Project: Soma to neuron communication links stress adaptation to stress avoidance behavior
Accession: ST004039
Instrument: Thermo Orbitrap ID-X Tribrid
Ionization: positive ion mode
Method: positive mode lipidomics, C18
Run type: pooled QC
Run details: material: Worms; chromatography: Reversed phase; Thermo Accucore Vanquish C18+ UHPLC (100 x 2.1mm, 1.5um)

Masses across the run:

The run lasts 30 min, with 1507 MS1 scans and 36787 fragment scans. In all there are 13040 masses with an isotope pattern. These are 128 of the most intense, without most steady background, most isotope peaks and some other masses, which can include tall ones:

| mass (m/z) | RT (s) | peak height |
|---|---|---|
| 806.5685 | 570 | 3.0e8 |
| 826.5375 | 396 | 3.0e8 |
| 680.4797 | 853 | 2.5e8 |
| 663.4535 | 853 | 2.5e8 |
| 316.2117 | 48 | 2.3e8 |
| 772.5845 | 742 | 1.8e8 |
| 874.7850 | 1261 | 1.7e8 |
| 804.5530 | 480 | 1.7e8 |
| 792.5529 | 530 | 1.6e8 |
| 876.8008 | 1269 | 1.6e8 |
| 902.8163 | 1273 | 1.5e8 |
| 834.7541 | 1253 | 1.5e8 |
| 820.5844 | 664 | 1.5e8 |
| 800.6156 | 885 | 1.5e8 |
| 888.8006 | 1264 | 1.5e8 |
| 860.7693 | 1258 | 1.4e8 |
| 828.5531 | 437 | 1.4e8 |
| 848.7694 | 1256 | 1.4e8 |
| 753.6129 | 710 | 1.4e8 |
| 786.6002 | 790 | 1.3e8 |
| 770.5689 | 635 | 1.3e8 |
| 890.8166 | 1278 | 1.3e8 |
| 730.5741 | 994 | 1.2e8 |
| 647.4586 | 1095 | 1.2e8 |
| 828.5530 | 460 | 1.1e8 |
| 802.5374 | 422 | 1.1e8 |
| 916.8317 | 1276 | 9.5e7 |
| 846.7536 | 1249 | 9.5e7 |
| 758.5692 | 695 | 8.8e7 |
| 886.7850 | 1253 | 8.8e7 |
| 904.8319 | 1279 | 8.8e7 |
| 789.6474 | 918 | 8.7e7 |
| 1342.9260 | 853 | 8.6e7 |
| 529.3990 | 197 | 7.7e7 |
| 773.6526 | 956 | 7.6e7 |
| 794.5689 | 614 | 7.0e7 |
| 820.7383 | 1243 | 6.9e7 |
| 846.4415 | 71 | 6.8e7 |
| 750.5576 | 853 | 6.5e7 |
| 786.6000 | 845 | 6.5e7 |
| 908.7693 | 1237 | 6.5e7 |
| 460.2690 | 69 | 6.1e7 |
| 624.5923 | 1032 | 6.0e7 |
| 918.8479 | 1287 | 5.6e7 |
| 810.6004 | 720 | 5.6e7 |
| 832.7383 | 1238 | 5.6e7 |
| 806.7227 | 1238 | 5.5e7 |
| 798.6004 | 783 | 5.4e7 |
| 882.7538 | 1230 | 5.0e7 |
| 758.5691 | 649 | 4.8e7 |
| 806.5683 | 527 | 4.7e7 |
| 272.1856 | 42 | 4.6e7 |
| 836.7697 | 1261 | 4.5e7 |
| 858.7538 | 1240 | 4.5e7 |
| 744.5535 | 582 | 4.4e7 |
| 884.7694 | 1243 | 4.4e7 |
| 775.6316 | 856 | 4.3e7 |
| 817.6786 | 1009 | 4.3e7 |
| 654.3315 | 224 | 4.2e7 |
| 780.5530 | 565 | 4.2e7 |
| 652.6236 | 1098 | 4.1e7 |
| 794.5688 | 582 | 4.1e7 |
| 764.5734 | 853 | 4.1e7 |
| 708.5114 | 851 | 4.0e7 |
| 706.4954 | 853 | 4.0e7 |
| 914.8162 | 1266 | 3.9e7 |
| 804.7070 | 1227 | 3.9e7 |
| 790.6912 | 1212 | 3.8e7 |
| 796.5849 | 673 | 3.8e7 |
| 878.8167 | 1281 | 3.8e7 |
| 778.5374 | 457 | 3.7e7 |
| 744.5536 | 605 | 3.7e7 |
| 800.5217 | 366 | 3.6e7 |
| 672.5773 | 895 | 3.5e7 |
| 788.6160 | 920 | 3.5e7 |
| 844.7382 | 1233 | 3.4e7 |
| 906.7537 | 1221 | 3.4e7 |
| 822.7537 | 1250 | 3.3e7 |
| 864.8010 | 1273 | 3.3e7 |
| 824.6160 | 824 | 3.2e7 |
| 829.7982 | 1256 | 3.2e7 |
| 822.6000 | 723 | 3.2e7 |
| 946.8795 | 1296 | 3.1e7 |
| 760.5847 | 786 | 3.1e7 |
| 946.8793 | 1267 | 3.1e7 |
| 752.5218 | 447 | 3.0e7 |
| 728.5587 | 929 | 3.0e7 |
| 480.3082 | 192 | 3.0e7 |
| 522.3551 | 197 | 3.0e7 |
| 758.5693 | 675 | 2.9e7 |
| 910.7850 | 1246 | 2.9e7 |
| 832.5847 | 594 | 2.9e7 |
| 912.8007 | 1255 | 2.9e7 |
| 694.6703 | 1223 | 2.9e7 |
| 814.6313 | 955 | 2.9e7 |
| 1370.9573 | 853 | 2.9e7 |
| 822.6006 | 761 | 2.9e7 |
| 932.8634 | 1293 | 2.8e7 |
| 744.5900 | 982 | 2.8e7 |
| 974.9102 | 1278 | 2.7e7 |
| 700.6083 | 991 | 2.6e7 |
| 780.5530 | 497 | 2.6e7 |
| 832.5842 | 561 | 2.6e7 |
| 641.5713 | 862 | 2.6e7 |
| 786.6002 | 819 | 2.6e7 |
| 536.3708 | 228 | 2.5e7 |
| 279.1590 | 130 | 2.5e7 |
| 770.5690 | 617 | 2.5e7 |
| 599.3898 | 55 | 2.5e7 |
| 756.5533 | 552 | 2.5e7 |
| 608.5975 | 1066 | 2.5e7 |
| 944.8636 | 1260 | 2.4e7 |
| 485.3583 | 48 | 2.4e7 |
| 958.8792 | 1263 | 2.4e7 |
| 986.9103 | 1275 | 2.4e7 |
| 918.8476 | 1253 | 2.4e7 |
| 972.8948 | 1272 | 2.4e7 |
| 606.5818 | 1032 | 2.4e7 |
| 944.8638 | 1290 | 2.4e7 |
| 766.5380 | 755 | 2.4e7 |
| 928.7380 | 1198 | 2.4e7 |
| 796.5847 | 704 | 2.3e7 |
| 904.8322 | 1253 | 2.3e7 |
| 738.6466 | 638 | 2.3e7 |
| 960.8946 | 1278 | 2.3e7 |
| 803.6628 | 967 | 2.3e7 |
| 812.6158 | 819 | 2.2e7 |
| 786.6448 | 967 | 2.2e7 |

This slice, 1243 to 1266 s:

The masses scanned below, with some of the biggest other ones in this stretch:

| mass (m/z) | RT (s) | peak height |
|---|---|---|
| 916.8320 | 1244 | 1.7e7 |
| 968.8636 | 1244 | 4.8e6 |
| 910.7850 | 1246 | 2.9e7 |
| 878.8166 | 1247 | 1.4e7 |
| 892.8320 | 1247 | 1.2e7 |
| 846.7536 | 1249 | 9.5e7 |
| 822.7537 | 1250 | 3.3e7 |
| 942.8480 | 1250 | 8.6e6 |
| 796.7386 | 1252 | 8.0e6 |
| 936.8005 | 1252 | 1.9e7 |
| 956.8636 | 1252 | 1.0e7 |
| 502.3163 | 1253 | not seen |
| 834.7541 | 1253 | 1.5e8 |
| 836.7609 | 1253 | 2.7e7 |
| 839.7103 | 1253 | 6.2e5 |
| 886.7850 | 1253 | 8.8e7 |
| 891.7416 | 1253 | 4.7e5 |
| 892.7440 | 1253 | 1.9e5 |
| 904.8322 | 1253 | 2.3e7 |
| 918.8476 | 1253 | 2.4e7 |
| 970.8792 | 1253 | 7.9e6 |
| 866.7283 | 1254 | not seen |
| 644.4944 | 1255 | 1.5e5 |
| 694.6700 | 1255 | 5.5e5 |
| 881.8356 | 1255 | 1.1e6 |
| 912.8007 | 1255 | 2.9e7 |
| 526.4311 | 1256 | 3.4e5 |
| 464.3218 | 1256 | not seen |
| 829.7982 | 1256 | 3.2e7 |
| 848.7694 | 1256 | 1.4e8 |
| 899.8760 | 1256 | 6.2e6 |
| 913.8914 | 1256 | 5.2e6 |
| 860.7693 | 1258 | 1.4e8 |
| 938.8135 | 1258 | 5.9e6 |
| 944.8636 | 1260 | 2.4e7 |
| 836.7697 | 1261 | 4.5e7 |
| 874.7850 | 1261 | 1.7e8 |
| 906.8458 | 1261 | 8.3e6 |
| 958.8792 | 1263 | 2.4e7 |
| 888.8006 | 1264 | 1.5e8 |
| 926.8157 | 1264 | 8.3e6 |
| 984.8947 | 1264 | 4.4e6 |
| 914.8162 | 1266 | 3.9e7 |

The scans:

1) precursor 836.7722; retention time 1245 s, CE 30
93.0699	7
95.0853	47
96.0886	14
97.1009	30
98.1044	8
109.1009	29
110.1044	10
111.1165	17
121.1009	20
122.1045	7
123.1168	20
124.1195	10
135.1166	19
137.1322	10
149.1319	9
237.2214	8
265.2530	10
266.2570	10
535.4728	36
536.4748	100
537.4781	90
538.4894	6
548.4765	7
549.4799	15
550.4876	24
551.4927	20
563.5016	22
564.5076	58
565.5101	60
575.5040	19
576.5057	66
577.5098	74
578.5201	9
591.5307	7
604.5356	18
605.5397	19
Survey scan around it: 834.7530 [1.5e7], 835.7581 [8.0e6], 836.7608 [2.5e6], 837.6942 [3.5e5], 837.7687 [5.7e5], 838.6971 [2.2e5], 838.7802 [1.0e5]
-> Best ion formula, uncertain: C52H102NO6+. A better scan would help confirm this.

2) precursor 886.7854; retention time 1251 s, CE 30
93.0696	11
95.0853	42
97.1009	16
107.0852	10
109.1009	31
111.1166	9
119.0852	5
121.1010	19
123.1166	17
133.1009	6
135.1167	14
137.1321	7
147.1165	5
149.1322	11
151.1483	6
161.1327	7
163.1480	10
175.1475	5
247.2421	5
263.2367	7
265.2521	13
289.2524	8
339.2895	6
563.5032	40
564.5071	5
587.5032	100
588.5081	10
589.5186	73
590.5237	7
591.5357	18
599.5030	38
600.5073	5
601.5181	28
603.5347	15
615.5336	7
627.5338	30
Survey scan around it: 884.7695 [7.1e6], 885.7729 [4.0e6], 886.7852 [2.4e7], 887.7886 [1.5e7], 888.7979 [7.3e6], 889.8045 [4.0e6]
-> triacylglycerol; TG 53:4; C56H100O6; [M+NH4]+. Sum composition; the individual chains are not resolved.
Peaks:
627.5338 = C41H71O4+
615.5336 = C40H71O4+
603.5347 = C39H71O4+
601.5181 = C39H69O4+
599.5030 = C39H67O4+
589.5186 = C38H69O4+
587.5032 = C38H67O4+
563.5032 = C36H67O4+
339.2895 = C21H39O3+
289.2524 = C20H33O+
265.2521 = C18H33O+
263.2367 = C18H31O+
247.2421 = C18H31+
175.1475 = C13H19+
163.1480 = C12H19+
161.1327 = C12H17+
151.1483 = C11H19+
149.1322 = C11H17+
147.1165 = C11H15+
137.1321 = C10H17+
135.1167 = C10H15+
133.1009 = C10H13+
123.1166 = C9H15+
121.1010 = C9H13+
119.0852 = C9H11+
111.1166 = C8H15+
109.1009 = C8H13+
107.0852 = C8H11+
97.1009 = C7H13+
95.0853 = C7H11+
93.0696 = C7H9+

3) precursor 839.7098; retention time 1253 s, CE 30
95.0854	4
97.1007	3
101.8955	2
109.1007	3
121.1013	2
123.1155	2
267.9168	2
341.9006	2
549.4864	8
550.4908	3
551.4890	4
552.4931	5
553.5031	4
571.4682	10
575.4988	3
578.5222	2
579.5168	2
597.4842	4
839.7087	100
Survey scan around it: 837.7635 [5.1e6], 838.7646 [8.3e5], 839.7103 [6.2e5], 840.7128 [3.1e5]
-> Best ion formula, uncertain: C52H96NaO6+.
Peaks:
839.7087 = C52H96NaO6+ (precursor)
597.4842 = C37H66NaO4+
575.4988 = C35H68NaO4+
571.4682 = C35H64NaO4+
549.4864 = C35H65O4+
121.1013 = C9H13+
109.1007 = C8H13+
97.1007 = C7H13+
95.0854 = C7H11+

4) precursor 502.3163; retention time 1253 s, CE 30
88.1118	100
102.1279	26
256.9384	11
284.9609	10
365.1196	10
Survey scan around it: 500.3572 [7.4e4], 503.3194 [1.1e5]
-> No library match. Tentative formulas, best first: C29H44NO6+, score 0.51. By mass alone: 102.1279 C6H16N+, 88.1118 C5H14N+.

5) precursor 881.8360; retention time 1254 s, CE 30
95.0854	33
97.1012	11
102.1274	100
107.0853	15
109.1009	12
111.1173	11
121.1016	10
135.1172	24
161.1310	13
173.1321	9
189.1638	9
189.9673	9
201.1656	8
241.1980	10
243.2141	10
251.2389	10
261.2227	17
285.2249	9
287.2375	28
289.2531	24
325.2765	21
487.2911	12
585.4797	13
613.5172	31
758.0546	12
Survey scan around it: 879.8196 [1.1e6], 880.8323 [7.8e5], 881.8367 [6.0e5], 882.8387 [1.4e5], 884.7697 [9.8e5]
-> Composition C55H110NO6+; not identified further. What was isolated is the M+1 isotope of that ion.

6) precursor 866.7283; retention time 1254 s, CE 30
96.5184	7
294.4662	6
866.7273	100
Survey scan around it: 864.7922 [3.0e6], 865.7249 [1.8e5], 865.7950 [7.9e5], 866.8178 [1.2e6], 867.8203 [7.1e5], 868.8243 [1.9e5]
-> Best ion formula, uncertain: C54H98NaO6+. What was isolated is the M+1 isotope of that ion.

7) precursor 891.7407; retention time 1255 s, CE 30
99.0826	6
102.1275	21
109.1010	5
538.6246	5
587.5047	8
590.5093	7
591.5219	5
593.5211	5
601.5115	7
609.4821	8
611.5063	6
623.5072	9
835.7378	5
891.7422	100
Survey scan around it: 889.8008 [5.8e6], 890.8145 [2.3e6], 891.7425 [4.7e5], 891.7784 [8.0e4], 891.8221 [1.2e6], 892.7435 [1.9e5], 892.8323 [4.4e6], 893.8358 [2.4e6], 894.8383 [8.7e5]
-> Elutes with scan 2, and the two masses fit one molecule, C56H100O6, as [M+NH4]+ there and [M+Na]+ here. That would make the ion C56H100NaO6+.

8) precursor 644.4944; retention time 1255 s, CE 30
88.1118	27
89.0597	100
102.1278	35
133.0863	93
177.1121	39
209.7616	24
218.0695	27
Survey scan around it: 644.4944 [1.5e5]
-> Composition C32H70NO11+; not identified further.
Peaks:
177.1121 = C8H17O4+
133.0863 = C6H13O3+
89.0597 = C4H9O2+

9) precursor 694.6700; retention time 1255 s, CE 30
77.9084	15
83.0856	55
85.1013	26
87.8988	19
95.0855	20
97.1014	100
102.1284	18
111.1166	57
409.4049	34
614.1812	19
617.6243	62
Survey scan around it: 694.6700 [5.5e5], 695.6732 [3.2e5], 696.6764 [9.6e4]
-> Best ion formula, uncertain: C44H88NO4+.
Peaks:
111.1166 = C8H15+
97.1014 = C7H13+
95.0855 = C7H11+
85.1013 = C6H13+
83.0856 = C6H11+

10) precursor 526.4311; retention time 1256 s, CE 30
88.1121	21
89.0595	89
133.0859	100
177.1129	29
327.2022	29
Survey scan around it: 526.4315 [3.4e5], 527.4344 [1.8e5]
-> Composition C27H60NO8+; not identified further.

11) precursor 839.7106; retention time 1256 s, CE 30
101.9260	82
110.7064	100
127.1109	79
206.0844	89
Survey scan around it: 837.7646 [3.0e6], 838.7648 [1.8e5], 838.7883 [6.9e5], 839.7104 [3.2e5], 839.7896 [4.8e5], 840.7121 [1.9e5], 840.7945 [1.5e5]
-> Composition C52H96NaO6+; not identified further. A better scan would help confirm this. Some main peaks are unassigned, so the spectrum may be mixed. The spectrum may be mixed.

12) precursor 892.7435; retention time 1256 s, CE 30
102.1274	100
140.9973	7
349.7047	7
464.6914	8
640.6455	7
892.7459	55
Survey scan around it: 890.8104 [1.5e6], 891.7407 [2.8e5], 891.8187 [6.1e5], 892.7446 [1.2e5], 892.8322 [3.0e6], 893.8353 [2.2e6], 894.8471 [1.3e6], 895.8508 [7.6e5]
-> Best ion formula, uncertain: C56H100NaO6+. What was isolated is the M+1 isotope of that ion. The spectrum may be mixed.

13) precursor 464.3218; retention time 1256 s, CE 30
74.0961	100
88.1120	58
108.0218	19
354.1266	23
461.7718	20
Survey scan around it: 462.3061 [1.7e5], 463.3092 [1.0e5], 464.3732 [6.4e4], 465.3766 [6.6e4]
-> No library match. Tentative formulas, best first: C23H46NO8+, score 0.38. By mass alone: 88.1120 C5H14N+, 74.0961 C4H12N+.

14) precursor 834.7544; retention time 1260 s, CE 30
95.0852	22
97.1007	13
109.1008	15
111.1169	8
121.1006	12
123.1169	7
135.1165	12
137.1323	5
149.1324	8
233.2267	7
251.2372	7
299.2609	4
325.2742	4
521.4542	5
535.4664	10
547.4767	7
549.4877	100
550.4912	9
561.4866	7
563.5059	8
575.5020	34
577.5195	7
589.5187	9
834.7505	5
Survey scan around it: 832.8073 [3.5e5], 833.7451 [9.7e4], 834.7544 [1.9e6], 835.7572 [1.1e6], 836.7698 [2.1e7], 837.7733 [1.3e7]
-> triacylglycerol; TG 49:2; C52H96O6; [M+NH4]+. Sum composition; the individual chains are not resolved.
Peaks:
834.7505 = C52H100NO6+ (precursor)
589.5187 = C38H69O4+
577.5195 = C37H69O4+
575.5020 = C37H67O4+
561.4866 = C36H65O4+
549.4877 = C35H65O4+
521.4542 = C33H61O4+
251.2372 = C17H31O+
233.2267 = C17H29+
149.1324 = C11H17+
137.1323 = C10H17+
135.1165 = C10H15+
123.1169 = C9H15+
121.1006 = C9H13+
111.1169 = C8H15+
109.1008 = C8H13+
97.1007 = C7H13+
95.0852 = C7H11+

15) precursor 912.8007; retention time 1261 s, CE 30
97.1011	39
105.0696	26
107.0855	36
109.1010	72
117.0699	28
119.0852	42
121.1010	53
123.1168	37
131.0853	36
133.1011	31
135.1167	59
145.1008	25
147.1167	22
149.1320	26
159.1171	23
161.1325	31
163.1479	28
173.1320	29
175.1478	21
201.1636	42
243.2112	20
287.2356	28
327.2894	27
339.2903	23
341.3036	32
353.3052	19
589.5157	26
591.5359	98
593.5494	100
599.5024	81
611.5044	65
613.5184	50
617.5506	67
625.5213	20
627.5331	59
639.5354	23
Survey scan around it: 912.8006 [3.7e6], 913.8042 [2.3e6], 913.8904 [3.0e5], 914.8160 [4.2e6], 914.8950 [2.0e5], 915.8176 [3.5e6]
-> Composition C58H106NO6+; not identified further. Likely class: Glycerolipids.
Peaks:
627.5331 = C41H71O4+
617.5506 = C40H73O4+
613.5184 = C40H69O4+
599.5024 = C39H67O4+
593.5494 = C38H73O4+
591.5359 = C41H69NO+•
353.3052 = C22H41O3+
341.3036 = C21H41O3+
327.2894 = C20H39O3+
287.2356 = C20H31O+
243.2112 = C18H27+
201.1636 = C15H21+
175.1478 = C13H19+
173.1320 = C13H17+
163.1479 = C12H19+
161.1325 = C12H17+
159.1171 = C12H15+
149.1320 = C11H17+
147.1167 = C11H15+
145.1008 = C11H13+
135.1167 = C10H15+
133.1011 = C10H13+
131.0853 = C10H11+
123.1168 = C9H15+
121.1010 = C9H13+
119.0852 = C9H11+
117.0699 = C9H9+
109.1010 = C8H13+
107.0855 = C8H11+
105.0696 = C8H9+
97.1011 = C7H13+

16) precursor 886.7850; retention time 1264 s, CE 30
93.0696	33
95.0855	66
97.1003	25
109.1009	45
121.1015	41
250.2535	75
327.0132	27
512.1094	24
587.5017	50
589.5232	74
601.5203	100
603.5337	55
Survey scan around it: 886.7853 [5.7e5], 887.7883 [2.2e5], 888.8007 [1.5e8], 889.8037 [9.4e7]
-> [M+NH4]+ of TG 53:4, C56H100O6 (rule-based lipid annotation).
Peaks:
603.5337 = C39H71O4+
587.5017 = C38H67O4+
121.1015 = C9H13+
109.1009 = C8H13+
97.1003 = C7H13+
95.0855 = C7H11+
93.0696 = C7H9+

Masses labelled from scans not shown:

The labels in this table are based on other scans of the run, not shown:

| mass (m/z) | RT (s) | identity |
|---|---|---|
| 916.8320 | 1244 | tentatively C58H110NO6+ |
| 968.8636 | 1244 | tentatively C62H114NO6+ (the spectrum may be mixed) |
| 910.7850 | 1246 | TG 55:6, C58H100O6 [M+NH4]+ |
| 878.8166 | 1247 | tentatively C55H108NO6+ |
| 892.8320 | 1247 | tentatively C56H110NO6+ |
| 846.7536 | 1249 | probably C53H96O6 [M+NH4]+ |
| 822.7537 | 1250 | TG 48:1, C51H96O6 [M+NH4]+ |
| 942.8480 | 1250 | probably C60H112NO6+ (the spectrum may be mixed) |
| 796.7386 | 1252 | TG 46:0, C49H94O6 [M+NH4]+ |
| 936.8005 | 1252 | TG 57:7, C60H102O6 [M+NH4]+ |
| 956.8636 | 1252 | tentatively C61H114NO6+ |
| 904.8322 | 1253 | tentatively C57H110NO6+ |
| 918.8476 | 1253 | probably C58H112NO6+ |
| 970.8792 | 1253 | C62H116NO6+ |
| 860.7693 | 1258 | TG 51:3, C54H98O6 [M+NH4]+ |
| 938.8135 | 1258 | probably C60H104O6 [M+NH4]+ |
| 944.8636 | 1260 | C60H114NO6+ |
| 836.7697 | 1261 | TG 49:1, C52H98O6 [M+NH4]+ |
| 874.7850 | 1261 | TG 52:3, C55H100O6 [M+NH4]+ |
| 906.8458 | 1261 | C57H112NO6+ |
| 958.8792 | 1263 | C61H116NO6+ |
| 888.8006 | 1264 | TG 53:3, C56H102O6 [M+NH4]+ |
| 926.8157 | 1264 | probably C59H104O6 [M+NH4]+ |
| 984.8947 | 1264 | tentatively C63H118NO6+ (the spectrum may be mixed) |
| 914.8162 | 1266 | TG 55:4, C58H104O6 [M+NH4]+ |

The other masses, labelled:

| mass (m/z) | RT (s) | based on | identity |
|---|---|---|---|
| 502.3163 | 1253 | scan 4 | not assigned |
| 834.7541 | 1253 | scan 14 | TG 49:2, C52H96O6 [M+NH4]+ |
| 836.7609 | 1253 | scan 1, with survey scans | probably an isotope peak of 834.7541, and not the ion that its scan alone suggests |
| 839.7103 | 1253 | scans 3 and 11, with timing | probably [M+Na]+ of the molecule that gives 834.7541 (TG 49:2) |
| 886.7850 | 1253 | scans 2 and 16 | TG 53:4, C56H100O6 [M+NH4]+ |
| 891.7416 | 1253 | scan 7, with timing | probably [M+Na]+ of the molecule that gives 886.7850 (TG 53:4) |
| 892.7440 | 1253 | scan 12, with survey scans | probably an isotope peak of 891.7416 |
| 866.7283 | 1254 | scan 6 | perhaps an isotope peak of C54H98NaO6+ (not in the survey scan, so doubtful) |
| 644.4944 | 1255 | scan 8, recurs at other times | C32H70NO11+ (perhaps background, or a peak's tail) |
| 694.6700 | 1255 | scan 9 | tentatively C44H88NO4+ |
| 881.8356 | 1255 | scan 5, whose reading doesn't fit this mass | not assigned |
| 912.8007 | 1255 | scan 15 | C58H106NO6+ |
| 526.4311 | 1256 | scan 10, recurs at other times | C27H60NO8+ (perhaps background, or a peak's tail) |
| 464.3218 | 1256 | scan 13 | not assigned |
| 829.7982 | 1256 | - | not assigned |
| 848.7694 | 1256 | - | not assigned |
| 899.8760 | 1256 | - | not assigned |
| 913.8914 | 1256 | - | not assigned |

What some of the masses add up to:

- At 1253 s, 2 masses probably come from one molecule, TG 49:2 (C52H96O6): 834.7541 [M+NH4]+ and 839.7103 [M+Na]+.
- At 1253 s, 2 masses probably come from one molecule, TG 53:4 (C56H100O6): 886.7850 [M+NH4]+ and 891.7416 [M+Na]+.